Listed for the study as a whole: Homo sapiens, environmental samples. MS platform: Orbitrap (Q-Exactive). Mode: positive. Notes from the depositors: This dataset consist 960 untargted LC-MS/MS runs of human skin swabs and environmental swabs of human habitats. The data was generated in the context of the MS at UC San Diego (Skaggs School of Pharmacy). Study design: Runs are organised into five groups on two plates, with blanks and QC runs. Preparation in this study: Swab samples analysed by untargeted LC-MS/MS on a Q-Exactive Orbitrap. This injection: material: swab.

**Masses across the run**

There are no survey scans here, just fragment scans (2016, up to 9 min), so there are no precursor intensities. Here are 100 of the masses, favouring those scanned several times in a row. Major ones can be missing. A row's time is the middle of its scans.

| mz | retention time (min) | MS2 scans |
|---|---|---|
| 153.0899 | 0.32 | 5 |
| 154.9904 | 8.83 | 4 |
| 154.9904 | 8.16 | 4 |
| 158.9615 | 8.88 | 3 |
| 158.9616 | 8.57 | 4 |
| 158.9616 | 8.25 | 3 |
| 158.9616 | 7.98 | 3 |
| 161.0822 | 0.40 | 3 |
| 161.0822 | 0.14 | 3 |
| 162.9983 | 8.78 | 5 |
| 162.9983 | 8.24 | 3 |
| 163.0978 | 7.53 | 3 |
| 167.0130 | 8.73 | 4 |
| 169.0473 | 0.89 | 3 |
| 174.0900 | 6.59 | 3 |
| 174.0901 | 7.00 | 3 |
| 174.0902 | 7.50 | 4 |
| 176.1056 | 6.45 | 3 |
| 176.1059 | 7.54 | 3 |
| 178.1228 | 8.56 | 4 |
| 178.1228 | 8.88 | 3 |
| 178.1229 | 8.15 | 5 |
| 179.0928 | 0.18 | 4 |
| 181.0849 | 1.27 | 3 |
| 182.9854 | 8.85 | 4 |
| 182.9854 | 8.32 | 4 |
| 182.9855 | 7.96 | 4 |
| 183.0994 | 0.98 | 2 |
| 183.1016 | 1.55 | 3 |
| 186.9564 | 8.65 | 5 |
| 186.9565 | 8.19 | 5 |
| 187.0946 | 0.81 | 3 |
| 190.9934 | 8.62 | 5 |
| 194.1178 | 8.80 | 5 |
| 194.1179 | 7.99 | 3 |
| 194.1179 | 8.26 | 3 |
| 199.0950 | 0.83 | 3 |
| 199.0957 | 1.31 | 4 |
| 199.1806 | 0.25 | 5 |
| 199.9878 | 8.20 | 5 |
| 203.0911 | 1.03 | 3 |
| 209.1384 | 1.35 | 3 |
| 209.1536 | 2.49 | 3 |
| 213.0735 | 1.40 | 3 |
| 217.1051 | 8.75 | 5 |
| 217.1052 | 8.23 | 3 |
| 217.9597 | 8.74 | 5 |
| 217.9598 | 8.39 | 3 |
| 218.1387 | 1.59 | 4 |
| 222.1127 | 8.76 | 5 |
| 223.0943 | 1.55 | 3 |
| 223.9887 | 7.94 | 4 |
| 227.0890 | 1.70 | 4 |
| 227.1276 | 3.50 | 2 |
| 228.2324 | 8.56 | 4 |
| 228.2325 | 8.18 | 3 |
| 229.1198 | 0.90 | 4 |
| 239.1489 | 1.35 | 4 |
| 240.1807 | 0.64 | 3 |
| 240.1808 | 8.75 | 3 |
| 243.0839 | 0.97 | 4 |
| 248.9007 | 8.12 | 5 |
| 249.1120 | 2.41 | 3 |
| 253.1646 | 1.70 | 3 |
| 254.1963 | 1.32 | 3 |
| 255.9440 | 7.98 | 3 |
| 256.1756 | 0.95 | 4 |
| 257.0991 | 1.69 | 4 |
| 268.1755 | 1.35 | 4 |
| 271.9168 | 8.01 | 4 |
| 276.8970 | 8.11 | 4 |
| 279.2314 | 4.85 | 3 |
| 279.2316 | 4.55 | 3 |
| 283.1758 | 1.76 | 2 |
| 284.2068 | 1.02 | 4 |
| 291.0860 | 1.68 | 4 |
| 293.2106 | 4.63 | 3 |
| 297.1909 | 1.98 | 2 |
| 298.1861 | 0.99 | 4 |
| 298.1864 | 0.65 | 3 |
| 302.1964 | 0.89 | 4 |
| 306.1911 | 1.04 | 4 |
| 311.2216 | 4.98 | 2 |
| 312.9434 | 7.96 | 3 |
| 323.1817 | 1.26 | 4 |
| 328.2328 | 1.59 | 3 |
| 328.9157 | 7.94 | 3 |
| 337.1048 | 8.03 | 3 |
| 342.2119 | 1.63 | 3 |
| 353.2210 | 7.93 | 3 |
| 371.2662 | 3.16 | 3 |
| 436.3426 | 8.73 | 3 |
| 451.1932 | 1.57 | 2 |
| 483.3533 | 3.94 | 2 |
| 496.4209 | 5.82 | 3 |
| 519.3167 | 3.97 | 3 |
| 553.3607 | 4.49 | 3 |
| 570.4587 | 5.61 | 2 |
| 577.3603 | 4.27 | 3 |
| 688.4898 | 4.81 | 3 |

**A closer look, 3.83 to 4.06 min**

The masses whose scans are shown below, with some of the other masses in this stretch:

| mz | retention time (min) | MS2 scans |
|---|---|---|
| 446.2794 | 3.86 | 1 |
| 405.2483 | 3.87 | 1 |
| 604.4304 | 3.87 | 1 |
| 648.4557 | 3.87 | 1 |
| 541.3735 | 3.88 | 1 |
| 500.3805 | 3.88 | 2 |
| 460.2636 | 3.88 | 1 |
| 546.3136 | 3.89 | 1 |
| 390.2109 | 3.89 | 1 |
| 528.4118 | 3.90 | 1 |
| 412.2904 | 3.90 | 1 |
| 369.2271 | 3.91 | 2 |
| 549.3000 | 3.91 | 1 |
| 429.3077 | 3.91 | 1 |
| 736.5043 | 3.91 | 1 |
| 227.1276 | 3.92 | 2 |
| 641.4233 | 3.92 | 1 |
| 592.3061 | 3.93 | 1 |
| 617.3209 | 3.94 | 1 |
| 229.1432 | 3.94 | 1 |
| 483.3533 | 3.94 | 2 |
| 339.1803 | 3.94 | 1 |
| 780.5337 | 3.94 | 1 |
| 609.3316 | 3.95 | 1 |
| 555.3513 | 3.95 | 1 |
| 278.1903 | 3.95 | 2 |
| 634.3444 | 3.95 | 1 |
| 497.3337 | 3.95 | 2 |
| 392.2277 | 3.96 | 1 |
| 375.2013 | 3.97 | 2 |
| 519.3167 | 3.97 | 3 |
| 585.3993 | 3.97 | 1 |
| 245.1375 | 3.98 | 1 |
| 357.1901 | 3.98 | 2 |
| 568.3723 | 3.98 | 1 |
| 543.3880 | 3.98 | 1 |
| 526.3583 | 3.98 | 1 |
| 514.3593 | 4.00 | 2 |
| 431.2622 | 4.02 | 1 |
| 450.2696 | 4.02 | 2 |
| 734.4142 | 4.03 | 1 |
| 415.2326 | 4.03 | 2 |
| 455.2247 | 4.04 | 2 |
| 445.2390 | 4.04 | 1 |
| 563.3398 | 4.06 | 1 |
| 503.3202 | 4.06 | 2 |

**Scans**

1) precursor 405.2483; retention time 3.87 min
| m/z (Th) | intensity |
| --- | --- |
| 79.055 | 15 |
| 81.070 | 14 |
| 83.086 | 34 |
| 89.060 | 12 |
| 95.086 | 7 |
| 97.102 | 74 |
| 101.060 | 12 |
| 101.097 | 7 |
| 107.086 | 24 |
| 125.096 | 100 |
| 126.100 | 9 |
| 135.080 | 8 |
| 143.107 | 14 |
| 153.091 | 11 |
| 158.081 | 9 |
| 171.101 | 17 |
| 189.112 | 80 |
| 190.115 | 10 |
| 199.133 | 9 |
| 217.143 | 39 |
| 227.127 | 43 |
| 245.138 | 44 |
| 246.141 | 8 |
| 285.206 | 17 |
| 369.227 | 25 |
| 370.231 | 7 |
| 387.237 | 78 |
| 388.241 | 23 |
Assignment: Ion formula probably C20H37O8+.
Fragment ions: 79.055 C6H7+; 81.070 C6H9+; 83.086 C6H11+; 89.060 C4H9O2+; 95.086 C7H11+; 97.102 C7H13+; 101.060 C5H9O2+; 101.097 C6H13O+; 107.086 C8H11+; 125.096 C8H13O+; 135.080 C9H11O+; 143.107 C8H15O2+; 153.091 C9H13O2+; 171.101 C9H15O3+; 189.112 C9H17O4+; 199.133 C11H19O3+; 217.143 C11H21O4+ (loss of C9H16O4); 227.127 C12H19O4+ (loss of C8H18O4); 245.138 C12H21O5+ (loss of C8H16O3); 285.206 C16H29O4+ (loss of C4H8O4); 369.227 C20H33O6+ (loss of 2 H2O); 387.237 C20H35O7+ (loss of H2O)

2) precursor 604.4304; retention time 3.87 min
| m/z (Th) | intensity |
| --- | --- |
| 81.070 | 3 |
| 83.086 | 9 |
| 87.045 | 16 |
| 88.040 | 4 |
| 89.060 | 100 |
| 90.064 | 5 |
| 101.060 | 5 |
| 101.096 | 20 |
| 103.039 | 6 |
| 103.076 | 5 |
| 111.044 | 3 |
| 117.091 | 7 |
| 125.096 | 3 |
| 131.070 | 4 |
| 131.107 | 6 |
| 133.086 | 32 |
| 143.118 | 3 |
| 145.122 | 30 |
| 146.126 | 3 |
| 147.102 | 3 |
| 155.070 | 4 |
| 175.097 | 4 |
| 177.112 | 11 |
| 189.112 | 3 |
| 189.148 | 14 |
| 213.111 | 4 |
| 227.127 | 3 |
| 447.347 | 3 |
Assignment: Ranked ion formulas (unconfirmed): C30H64NNaO7P+, score 0.09. By mass alone: 117.091 C6H13O2+, 103.076 C5H11O2+, 103.039 C4H7O3+, 101.096 C6H13O+, 101.060 C5H9O2+, 89.060 C4H9O2+, 87.045 C4H7O2+, 83.086 C6H11+. Possible markers: 89.060 (polyethylene glycol unit).

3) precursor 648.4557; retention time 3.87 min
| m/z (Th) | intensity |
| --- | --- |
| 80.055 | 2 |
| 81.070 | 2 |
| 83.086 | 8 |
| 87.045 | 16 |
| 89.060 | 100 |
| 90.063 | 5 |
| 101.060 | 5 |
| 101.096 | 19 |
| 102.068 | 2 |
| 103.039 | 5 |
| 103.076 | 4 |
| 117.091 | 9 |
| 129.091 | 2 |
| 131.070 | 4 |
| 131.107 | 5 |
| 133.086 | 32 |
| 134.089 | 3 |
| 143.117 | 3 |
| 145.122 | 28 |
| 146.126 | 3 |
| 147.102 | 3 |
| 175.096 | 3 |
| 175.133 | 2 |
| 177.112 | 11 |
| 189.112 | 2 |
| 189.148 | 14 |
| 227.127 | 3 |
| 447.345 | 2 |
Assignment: Ion formula probably C30H66NO13+. Estimated probability 0.59.
Fragment ions: 83.086 C6H11+; 87.045 C4H7O2+; 89.060 C4H9O2+; 101.060 C5H9O2+; 101.096 C6H13O+; 103.039 C4H7O3+; 103.076 C5H11O2+; 117.091 C6H13O2+; 131.107 C7H15O2+; 145.122 C8H17O2+; 189.148 C10H21O3+

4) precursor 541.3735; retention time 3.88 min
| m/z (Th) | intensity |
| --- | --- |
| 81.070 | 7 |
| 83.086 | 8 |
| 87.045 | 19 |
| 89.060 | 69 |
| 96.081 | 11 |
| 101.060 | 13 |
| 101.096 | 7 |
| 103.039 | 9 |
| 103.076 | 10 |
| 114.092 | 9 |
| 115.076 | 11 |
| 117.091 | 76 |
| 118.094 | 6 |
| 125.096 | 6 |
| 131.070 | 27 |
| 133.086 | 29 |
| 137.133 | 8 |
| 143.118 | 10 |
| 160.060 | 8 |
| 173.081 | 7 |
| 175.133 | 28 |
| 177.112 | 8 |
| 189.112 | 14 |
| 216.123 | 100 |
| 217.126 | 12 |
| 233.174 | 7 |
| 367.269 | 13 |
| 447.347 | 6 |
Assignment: By mass alone: 137.133 C10H17+, 117.091 C6H13O2+, 115.076 C6H11O2+, 114.092 C6H12NO+, 103.076 C5H11O2+, 103.039 C4H7O3+, 101.096 C6H13O+, 101.060 C5H9O2+, 96.081 C6H10N+, 89.060 C4H9O2+, 87.045 C4H7O2+, 83.086 C6H11+, 81.070 C6H9+. Possible markers: 89.060 (polyethylene glycol unit).

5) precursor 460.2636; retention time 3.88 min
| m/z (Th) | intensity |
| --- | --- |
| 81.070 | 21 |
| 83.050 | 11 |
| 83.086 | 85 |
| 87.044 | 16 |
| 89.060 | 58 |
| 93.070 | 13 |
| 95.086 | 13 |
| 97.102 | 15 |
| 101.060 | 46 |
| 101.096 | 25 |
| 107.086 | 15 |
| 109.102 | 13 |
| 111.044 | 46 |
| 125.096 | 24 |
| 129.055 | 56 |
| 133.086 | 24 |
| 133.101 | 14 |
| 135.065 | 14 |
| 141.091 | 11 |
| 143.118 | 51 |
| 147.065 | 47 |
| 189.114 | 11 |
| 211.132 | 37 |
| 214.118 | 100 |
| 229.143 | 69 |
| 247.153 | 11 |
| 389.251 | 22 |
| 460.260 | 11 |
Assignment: By mass alone: 125.096 C8H13O+, 111.044 C6H7O2+, 109.102 C8H13+, 107.086 C8H11+, 101.096 C6H13O+, 101.060 C5H9O2+, 97.102 C7H13+, 95.086 C7H11+, 93.070 C7H9+, 89.060 C4H9O2+, 87.044 C4H7O2+, 83.086 C6H11+, 83.050 C5H7O+, 81.070 C6H9+. Possible markers: 89.060 (polyethylene glycol unit).

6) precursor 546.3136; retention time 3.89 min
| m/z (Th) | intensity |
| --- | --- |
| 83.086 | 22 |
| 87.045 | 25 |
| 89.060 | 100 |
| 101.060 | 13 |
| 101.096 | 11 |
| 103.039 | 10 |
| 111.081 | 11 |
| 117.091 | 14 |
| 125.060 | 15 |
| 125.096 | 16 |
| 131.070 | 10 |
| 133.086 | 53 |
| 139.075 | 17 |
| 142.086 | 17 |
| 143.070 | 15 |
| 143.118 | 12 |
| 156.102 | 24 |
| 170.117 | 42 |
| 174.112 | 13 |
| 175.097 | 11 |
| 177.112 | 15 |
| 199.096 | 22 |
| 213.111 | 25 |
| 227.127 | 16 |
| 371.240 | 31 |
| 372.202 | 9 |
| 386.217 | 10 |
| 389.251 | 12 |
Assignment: By mass alone: 125.060 C7H9O2+, 117.091 C6H13O2+, 111.081 C7H11O+, 103.039 C4H7O3+, 101.096 C6H13O+, 101.060 C5H9O2+, 89.060 C4H9O2+, 87.045 C4H7O2+, 83.086 C6H11+. Possible markers: 89.060 (polyethylene glycol unit).

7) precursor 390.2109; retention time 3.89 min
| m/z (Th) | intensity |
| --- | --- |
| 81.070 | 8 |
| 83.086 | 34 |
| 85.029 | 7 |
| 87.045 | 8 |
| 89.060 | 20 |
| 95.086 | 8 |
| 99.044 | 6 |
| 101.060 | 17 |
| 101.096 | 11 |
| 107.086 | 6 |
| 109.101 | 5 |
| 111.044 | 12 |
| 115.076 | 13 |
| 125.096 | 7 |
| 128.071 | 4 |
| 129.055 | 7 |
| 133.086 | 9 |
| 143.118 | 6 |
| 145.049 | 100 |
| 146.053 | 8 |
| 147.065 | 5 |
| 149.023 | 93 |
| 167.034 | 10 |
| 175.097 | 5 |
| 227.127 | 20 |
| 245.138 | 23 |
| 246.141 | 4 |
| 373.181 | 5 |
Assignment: C18H32NO8+; most likely C18H28O8 as [M+NH4]+. No structure assigned. A better scan would help confirm this. Estimated probability 0.70.
Fragment ions: 81.070 C6H9+; 83.086 C6H11+; 85.029 C4H5O2+; 87.045 C4H7O2+; 89.060 C4H9O2+; 95.086 C7H11+; 99.044 C5H7O2+; 101.060 C5H9O2+; 101.096 C6H13O+; 107.086 C8H11+; 109.101 C8H13+; 111.044 C6H7O2+; 115.076 C6H11O2+; 125.096 C8H13O+; 129.055 C6H9O3+; 145.049 C6H9O4+; 147.065 C6H11O4+; 149.023 C8H5O3+; 167.034 C8H7O4+; 175.097 C8H15O4+; 245.138 C12H21O5+ (loss of C6H11NO3)

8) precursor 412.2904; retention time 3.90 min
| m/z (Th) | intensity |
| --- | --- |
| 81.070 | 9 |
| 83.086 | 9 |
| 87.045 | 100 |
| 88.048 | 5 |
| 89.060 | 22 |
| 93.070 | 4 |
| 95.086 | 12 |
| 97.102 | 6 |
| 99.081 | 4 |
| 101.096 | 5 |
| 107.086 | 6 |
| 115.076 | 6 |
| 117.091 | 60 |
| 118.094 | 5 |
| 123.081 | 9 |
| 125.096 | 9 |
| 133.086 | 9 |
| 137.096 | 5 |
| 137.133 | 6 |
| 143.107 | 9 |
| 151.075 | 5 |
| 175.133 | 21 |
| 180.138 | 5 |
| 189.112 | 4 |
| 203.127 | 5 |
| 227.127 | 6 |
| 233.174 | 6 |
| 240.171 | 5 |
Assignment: C19H42NO8+; most likely C19H38O8 as [M+NH4]+. No structure assigned. Estimated probability 0.76.
Fragment ions: 81.070 C6H9+; 83.086 C6H11+; 87.045 C4H7O2+; 89.060 C4H9O2+; 93.070 C7H9+; 95.086 C7H11+; 97.102 C7H13+; 99.081 C6H11O+; 101.096 C6H13O+; 107.086 C8H11+; 115.076 C6H11O2+; 117.091 C6H13O2+; 123.081 C8H11O+; 125.096 C8H13O+; 137.096 C9H13O+; 137.133 C10H17+; 143.107 C8H15O2+; 151.075 C9H11O2+; 175.133 C9H19O3+; 180.138 C11H18NO+; 189.112 C9H17O4+; 203.127 C10H19O4+; 233.174 C12H25O4+ (loss of C7H17NO4)

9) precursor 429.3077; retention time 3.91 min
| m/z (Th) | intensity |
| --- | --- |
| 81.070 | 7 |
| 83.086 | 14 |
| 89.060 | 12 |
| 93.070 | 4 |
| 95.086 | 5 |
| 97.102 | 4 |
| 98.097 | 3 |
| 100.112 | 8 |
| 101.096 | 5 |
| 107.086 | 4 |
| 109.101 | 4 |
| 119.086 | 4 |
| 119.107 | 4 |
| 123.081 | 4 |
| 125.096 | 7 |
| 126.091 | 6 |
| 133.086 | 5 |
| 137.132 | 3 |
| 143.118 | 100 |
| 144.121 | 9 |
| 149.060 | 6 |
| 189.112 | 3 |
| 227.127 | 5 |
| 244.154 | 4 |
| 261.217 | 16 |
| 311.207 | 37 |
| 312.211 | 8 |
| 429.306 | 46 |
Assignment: Ranked ion formulas (unconfirmed): C21H41N4O5+, score 0.14. By mass alone: 126.091 C7H12NO+, 125.096 C8H13O+, 100.112 C6H14N+, 95.086 C7H11+, 89.060 C4H9O2+, 83.086 C6H11+, 81.070 C6H9+.

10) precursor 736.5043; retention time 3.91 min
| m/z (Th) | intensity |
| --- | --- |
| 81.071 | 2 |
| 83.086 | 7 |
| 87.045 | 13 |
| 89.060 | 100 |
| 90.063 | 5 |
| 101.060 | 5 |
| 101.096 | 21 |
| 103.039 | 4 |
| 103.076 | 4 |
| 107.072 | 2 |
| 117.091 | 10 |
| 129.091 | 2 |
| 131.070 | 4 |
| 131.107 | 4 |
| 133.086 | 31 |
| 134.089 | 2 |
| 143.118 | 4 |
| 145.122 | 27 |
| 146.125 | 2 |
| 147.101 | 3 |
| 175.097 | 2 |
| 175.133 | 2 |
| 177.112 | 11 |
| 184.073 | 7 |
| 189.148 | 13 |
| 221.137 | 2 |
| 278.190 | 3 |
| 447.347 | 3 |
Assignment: By mass alone: 117.091 C6H13O2+, 101.096 C6H13O+, 89.060 C4H9O2+, 87.045 C4H7O2+, 83.086 C6H11+. Possible markers: 89.060 (polyethylene glycol unit).

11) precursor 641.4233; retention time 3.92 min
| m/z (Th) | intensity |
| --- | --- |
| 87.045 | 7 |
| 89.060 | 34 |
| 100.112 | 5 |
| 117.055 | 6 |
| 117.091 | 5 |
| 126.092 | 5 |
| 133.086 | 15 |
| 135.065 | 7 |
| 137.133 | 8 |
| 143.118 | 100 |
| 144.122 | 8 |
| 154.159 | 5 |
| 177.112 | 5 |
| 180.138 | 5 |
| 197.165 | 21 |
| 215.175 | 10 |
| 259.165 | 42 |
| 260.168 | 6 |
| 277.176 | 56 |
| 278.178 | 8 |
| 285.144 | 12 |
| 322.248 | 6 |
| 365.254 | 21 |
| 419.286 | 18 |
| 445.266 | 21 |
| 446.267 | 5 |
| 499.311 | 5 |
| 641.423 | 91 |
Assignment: By mass alone: 137.133 C10H17+, 117.091 C6H13O2+, 117.055 C5H9O3+, 100.112 C6H14N+, 89.060 C4H9O2+, 87.045 C4H7O2+. Possible markers: 89.060 (polyethylene glycol unit).

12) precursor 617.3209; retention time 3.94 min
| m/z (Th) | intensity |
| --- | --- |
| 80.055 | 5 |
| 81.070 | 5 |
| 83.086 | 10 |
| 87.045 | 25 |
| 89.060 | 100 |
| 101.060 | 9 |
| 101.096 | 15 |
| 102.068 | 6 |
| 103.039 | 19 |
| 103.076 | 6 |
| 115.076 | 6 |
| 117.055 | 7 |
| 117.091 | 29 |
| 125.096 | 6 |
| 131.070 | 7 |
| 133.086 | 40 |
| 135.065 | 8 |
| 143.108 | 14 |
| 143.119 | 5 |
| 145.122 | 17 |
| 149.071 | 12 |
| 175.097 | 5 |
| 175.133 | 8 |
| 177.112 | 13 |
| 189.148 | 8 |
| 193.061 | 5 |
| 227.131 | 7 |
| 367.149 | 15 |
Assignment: By mass alone: 125.096 C8H13O+, 117.091 C6H13O2+, 117.055 C5H9O3+, 115.076 C6H11O2+, 103.076 C5H11O2+, 103.039 C4H7O3+, 101.096 C6H13O+, 101.060 C5H9O2+, 89.060 C4H9O2+, 87.045 C4H7O2+, 83.086 C6H11+. Possible markers: 89.060 (polyethylene glycol unit).

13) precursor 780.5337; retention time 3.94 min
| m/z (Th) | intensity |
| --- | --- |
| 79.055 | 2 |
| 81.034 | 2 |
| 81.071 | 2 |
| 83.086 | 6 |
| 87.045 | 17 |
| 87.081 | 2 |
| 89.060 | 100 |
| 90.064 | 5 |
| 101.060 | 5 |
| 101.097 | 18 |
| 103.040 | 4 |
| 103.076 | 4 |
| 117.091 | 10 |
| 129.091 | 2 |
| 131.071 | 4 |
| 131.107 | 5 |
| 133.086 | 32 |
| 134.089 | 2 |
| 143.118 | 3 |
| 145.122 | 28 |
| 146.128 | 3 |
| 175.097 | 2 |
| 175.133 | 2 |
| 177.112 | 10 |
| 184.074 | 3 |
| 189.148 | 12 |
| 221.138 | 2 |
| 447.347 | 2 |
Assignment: By mass alone: 117.091 C6H13O2+, 101.097 C6H13O+, 101.060 C5H9O2+, 89.060 C4H9O2+, 87.045 C4H7O2+, 83.086 C6H11+. Possible markers: 89.060 (polyethylene glycol unit).

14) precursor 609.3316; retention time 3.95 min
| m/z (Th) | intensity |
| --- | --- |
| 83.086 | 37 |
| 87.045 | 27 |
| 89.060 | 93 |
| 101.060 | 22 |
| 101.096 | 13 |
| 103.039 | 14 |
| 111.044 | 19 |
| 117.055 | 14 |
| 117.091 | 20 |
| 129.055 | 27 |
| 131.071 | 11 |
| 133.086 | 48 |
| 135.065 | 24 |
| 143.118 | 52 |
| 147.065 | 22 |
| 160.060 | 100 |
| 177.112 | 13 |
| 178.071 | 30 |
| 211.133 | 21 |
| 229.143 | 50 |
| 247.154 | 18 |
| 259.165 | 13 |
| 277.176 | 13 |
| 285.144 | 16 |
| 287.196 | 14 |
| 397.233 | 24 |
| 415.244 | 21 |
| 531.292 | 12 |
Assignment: By mass alone: 129.055 C6H9O3+, 117.091 C6H13O2+, 117.055 C5H9O3+, 111.044 C6H7O2+, 103.039 C4H7O3+, 101.096 C6H13O+, 101.060 C5H9O2+, 89.060 C4H9O2+, 87.045 C4H7O2+, 83.086 C6H11+. Possible markers: 89.060 (polyethylene glycol unit).

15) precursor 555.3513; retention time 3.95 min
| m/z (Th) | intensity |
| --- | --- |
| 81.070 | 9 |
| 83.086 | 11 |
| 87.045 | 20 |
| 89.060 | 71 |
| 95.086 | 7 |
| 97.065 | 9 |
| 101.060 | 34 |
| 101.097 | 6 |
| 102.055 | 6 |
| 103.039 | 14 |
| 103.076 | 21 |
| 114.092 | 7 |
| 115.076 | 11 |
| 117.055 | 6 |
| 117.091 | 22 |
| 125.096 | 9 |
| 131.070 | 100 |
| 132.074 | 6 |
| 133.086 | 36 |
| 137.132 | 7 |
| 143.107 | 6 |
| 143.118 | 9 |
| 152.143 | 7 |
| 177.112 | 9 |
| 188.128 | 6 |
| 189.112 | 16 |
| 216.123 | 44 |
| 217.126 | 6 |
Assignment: By mass alone: 152.143 C10H18N+, 137.132 C10H17+, 125.096 C8H13O+, 117.091 C6H13O2+, 117.055 C5H9O3+, 115.076 C6H11O2+, 114.092 C6H12NO+, 103.076 C5H11O2+, 103.039 C4H7O3+, 102.055 C4H8NO2+, 101.097 C6H13O+, 101.060 C5H9O2+, 97.065 C6H9O+, 95.086 C7H11+, 89.060 C4H9O2+, 87.045 C4H7O2+, 83.086 C6H11+, 81.070 C6H9+. Possible markers: 89.060 (polyethylene glycol unit).

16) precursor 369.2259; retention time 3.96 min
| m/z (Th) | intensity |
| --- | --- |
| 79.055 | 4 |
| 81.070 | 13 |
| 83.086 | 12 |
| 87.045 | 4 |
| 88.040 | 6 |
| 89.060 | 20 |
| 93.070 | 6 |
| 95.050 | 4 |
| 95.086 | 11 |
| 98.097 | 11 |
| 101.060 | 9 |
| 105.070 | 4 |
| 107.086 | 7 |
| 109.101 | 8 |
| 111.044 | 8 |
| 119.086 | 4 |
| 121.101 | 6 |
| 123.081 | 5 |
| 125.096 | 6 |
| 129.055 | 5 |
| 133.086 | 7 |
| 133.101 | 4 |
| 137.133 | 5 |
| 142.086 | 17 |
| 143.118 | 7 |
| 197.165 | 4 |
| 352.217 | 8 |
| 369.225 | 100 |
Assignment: By mass alone: 137.133 C10H17+, 129.055 C6H9O3+, 125.096 C8H13O+, 123.081 C8H11O+, 121.101 C9H13+, 119.086 C9H11+, 111.044 C6H7O2+, 109.101 C8H13+, 107.086 C8H11+, 105.070 C8H9+, 101.060 C5H9O2+, 98.097 C6H12N+, 95.086 C7H11+, 95.050 C6H7O+, 93.070 C7H9+, 89.060 C4H9O2+, 88.040 C3H6NO2+, 87.045 C4H7O2+, 83.086 C6H11+, 81.070 C6H9+, 79.055 C6H7+. Possible markers: 89.060 (polyethylene glycol unit).

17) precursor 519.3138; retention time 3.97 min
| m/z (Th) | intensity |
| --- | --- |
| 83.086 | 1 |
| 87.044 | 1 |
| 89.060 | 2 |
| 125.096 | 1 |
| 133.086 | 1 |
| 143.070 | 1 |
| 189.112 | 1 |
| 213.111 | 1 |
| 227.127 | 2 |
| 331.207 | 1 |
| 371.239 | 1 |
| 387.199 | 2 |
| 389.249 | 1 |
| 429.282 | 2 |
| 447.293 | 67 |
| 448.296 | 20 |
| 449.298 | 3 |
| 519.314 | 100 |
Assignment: C24H48NaO10+; most likely C24H48O10 as [M+Na]+. No structure assigned. Estimated probability 0.84.
Fragment ions: 447.293 C21H44NaO8+ (loss of C3H4O2); 519.314 C24H48NaO10+ (precursor)
Chance of each structure for C24H48O10 [M+Na]+: CC(O)COC(C)COC(C)COC(C)COC(C)COC(C)COC(C)COCCC(=O)O 22%; CC(O)COC(C)COC(C)COC(C)COC(C)COC(C)COC(C)COC(C)C(=O)O (in silico) 4%; CCCCCCCOCCOCCOCCOCCOCCOCCOCCOCCC(=O)O 3%; CC(CO)OCC(C)OCC(C)OCC(C)OCC(C)OCC(C)OCC(C)OCCC(=O)O (in silico) 3%; other 68%

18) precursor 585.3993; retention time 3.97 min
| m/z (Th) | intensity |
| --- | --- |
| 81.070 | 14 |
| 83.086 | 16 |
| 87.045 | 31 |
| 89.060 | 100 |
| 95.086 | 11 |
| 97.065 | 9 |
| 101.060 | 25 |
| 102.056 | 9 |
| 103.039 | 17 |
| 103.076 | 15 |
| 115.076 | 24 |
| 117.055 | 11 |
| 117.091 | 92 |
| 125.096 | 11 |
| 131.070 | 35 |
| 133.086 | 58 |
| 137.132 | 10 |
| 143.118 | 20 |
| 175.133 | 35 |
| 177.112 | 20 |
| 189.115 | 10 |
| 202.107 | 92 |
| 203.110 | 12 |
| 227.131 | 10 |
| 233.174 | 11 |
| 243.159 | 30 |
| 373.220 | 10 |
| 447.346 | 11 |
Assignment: By mass alone: 137.132 C10H17+, 125.096 C8H13O+, 117.091 C6H13O2+, 117.055 C5H9O3+, 115.076 C6H11O2+, 103.076 C5H11O2+, 103.039 C4H7O3+, 102.056 C4H8NO2+, 101.060 C5H9O2+, 97.065 C6H9O+, 95.086 C7H11+, 89.060 C4H9O2+, 87.045 C4H7O2+, 83.086 C6H11+, 81.070 C6H9+. Possible markers: 89.060 (polyethylene glycol unit).

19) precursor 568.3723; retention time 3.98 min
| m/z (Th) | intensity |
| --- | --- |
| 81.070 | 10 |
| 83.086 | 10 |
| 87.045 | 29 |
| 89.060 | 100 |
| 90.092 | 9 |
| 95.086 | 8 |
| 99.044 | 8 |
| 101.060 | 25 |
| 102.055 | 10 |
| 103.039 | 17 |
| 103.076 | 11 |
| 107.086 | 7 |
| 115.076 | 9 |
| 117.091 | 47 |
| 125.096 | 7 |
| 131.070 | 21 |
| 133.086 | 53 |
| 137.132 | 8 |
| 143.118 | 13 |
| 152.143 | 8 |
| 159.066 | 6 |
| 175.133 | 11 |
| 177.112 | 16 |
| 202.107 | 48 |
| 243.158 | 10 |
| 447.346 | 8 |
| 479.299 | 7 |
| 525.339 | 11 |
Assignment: By mass alone: 152.143 C10H18N+, 137.132 C10H17+, 117.091 C6H13O2+, 115.076 C6H11O2+, 107.086 C8H11+, 103.076 C5H11O2+, 103.039 C4H7O3+, 102.055 C4H8NO2+, 101.060 C5H9O2+, 99.044 C5H7O2+, 95.086 C7H11+, 90.092 C4H12NO+, 89.060 C4H9O2+, 87.045 C4H7O2+, 83.086 C6H11+, 81.070 C6H9+. Possible markers: 89.060 (polyethylene glycol unit).

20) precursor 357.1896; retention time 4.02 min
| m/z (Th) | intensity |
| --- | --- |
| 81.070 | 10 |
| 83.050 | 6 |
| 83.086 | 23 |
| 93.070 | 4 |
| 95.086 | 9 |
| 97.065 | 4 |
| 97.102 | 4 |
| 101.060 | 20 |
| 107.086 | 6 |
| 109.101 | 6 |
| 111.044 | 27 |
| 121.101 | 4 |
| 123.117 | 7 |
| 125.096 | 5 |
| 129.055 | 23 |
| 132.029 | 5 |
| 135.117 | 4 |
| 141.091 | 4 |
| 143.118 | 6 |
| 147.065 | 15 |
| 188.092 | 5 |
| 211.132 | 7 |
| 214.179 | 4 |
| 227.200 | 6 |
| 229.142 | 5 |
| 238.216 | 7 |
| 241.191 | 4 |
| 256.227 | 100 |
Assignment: Ion formula probably C18H29O7+. A better scan would help confirm this. Estimated probability 0.88.
Fragment ions: 81.070 C6H9+; 83.050 C5H7O+; 83.086 C6H11+; 93.070 C7H9+; 95.086 C7H11+; 97.065 C6H9O+; 101.060 C5H9O2+; 107.086 C8H11+; 109.101 C8H13+; 111.044 C6H7O2+; 123.117 C9H15+; 125.096 C8H13O+; 129.055 C6H9O3+; 135.117 C10H15+; 141.091 C8H13O2+; 147.065 C6H11O4+; 227.200 C14H27O2+ (loss of C4H2O5)

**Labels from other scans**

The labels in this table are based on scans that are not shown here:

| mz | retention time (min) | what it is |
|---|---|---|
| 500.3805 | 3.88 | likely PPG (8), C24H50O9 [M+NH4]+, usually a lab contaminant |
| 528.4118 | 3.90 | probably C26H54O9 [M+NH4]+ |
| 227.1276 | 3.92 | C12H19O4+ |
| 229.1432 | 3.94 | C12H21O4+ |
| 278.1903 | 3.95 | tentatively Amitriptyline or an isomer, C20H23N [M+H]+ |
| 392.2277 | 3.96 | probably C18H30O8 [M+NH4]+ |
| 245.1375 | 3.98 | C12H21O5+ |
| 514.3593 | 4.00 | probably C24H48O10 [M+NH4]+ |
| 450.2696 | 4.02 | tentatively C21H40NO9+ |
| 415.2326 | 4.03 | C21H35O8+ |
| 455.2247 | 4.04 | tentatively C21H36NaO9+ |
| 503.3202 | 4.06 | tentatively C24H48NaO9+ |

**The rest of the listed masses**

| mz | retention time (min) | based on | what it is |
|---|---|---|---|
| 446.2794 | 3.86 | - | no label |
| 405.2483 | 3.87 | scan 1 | tentatively C20H37O8+ |
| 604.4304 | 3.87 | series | likely a PEG-type polymer or detergent, in a series 44.026 Da apart in neutral mass |
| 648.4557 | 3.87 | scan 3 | tentatively C30H66NO13+, in a PEG-type series, so probably a contaminant |
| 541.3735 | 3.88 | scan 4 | no label |
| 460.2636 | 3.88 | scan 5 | no label |
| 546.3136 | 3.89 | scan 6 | no label |
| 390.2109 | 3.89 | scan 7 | probably C18H28O8 [M+NH4]+ |
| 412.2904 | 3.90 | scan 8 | probably C19H38O8 [M+NH4]+ |
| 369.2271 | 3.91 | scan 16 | no label |
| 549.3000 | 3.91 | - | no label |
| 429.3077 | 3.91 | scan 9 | no label |
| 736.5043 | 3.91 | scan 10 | no label |
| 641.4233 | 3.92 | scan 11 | no label |
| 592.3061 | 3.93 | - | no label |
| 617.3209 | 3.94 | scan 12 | no label |
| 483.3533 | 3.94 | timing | probably [M+H]+ of the molecule that gives 500.3805 (likely PPG (8)), usually a lab contaminant |
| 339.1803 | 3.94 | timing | probably [M+H-2H2O]+ of the molecule that gives 392.2277 (C18H30O8) |
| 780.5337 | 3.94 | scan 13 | no label |
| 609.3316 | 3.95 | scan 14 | no label |
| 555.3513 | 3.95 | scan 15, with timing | probably [M+2Na-H]+ of the molecule that gives 528.4118 (C26H54O9) |
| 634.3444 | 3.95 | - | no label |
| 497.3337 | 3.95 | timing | probably [M+H]+ of the molecule that gives 519.3167 (C24H48O10) |
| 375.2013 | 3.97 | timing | probably [M+H]+ of the molecule that gives 392.2277 (C18H30O8) |
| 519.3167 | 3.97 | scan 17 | probably C24H48O10 [M+Na]+ |
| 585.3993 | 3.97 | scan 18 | no label |
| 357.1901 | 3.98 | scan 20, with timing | probably [M+H-H2O]+ of the molecule that gives 392.2277 (C18H30O8) |
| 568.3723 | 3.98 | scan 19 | no label |
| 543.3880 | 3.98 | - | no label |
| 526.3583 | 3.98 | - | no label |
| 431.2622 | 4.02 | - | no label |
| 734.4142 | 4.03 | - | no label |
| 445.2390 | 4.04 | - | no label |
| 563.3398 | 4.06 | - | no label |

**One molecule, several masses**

- At 3.88 min, 2 masses probably come from one molecule, likely PPG (8) (C24H50O9), usually a lab contaminant: 500.3805 [M+NH4]+ and 483.3533 [M+H]+.
- At 3.90 min, 2 masses probably come from one molecule, C26H54O9: 528.4118 [M+NH4]+ and 555.3513 [M+2Na-H]+.
- At 3.96 min, 4 masses probably come from one molecule, C18H30O8: 392.2277 [M+NH4]+, 375.2013 [M+H]+, 357.1901 [M+H-H2O]+ and 339.1803 [M+H-2H2O]+.
- At 3.97 min, 2 masses probably come from one molecule, C24H48O10: 519.3167 [M+Na]+ and 497.3337 [M+H]+.